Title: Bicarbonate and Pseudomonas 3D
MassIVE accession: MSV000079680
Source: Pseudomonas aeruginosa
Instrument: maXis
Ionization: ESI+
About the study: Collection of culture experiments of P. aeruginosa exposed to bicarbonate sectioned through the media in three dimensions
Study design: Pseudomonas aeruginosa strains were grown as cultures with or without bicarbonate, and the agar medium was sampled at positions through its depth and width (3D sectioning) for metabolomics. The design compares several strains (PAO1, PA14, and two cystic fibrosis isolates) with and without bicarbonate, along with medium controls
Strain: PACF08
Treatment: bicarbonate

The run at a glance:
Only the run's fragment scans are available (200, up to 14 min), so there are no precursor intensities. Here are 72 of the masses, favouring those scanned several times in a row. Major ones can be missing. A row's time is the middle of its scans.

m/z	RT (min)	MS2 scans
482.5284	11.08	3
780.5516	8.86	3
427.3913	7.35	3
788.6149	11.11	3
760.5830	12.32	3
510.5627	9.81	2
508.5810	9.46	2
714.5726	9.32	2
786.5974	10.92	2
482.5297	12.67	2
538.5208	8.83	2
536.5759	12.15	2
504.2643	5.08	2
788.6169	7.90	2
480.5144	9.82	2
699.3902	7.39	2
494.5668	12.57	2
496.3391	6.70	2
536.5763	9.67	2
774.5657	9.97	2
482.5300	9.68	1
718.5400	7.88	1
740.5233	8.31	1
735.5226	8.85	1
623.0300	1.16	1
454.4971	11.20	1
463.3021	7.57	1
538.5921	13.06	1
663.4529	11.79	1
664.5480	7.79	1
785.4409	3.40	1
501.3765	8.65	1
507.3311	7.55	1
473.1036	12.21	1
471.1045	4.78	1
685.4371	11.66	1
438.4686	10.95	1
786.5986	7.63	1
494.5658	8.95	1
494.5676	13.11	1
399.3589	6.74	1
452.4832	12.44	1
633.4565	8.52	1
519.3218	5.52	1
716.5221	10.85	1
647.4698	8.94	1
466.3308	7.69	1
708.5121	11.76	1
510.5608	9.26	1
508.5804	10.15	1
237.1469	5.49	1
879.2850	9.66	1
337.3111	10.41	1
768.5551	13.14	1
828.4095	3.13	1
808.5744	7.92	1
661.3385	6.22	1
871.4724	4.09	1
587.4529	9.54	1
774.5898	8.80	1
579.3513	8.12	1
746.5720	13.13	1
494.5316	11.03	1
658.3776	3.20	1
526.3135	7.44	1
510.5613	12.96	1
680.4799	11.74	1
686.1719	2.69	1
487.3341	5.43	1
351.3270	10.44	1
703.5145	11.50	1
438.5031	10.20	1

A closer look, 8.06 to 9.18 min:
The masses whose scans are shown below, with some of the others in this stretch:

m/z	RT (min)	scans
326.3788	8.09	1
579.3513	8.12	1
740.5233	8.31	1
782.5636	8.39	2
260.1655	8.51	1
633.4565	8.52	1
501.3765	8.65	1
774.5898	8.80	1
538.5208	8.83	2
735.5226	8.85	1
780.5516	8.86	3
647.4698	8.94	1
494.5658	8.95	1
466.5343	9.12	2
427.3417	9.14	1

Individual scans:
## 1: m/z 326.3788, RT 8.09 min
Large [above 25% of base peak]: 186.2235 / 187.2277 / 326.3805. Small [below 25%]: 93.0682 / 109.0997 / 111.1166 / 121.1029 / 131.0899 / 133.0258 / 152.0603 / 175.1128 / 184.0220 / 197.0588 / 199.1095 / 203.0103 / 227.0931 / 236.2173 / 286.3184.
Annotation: Best ion formula, uncertain: C22H48N+. A better scan would help confirm this. Much of the strong signal is not assigned to this ion.

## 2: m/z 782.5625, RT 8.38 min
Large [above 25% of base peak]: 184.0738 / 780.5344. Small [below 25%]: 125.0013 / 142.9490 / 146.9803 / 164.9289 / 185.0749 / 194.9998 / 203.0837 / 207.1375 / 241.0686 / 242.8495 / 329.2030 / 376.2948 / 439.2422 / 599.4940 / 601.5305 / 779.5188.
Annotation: Best ion formula, uncertain: C44H81NO8P+. A better scan would help confirm this.

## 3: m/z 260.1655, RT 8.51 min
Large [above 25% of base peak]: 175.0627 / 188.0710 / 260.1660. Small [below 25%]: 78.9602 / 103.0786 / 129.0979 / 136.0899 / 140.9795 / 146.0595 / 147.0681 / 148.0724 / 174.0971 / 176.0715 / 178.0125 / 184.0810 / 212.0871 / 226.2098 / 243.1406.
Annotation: Likely 2-heptyl-3-hydroxy-4(1H)-Quinolone, CCCCCCCc1nc2ccccc2c(O)c1O or a close isomer (C16H21NO2, [M+H]+). (p = 0.74). Class: Quinolines and derivatives.
Possible structures for C16H21NO2 [M+H]+ (probability): 2-heptyl-3-hydroxy-4(1H)-Quinolone, CCCCCCCc1nc2ccccc2c(O)c1O, p=0.43; something else, p=0.57
Peak formulas, by exact mass: 146.0595 C9H8NO+; 147.0681 C9H9NO+•; 175.0627 C10H9NO2+•; 176.0715 C10H10NO2+; 188.0710 C11H10NO2+; 260.1660 C16H22NO2+ precursor

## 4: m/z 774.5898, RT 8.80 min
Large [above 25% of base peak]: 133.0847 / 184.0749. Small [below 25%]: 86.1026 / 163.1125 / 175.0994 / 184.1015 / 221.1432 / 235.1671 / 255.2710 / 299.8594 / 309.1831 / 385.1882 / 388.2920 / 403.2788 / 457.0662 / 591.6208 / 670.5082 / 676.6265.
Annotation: Low-mass fragments fit 163.1125 C11H15O+.

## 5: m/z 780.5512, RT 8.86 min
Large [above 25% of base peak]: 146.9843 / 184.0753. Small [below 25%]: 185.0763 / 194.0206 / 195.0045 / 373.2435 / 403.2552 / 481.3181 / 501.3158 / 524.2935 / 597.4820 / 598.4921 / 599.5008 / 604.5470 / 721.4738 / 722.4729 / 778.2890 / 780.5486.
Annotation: Likely the lipid PC 36:5 (C44H78NO8P, [M+H]+). (p = 0.77).
Peak formulas, by exact mass: 146.9843 C4H4O4P+; 184.0753 C12H10NO+; 194.0206 C5H9NO5P+; 195.0045 C5H8O6P+; 598.4921 C35H69NO4P+; 599.5008 C39H67O4+; 721.4738 C41H70O8P+; 722.4729 C40H69NO8P+; 780.5486 C44H79NO8P+ precursor

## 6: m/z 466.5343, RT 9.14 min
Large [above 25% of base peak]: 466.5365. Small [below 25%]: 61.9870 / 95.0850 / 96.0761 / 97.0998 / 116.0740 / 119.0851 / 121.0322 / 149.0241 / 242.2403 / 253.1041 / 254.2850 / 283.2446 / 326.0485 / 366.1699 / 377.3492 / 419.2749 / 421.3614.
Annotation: Best ion formula, uncertain: C32H68N+. A better scan would help confirm this. Much of the strong signal is not assigned to this ion.

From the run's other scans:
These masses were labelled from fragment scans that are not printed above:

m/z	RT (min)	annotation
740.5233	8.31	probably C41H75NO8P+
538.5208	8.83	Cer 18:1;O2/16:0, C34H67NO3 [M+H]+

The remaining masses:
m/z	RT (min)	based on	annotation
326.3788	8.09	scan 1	tentatively C22H48N+ (the spectrum may be mixed)
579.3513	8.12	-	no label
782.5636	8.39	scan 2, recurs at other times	tentatively C44H81NO8P+ (perhaps background, or a peak's tail)
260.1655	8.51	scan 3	likely 2-heptyl-3-hydroxy-4(1H)-Quinolone or an isomer, C16H21NO2 [M+H]+
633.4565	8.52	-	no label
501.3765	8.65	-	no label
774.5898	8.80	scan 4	no label
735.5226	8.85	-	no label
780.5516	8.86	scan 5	likely PC 36:5, C44H78NO8P [M+H]+
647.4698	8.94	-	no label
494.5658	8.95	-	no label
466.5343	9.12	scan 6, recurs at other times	tentatively C32H68N+ (the spectrum may be mixed) (perhaps background, or a peak's tail)
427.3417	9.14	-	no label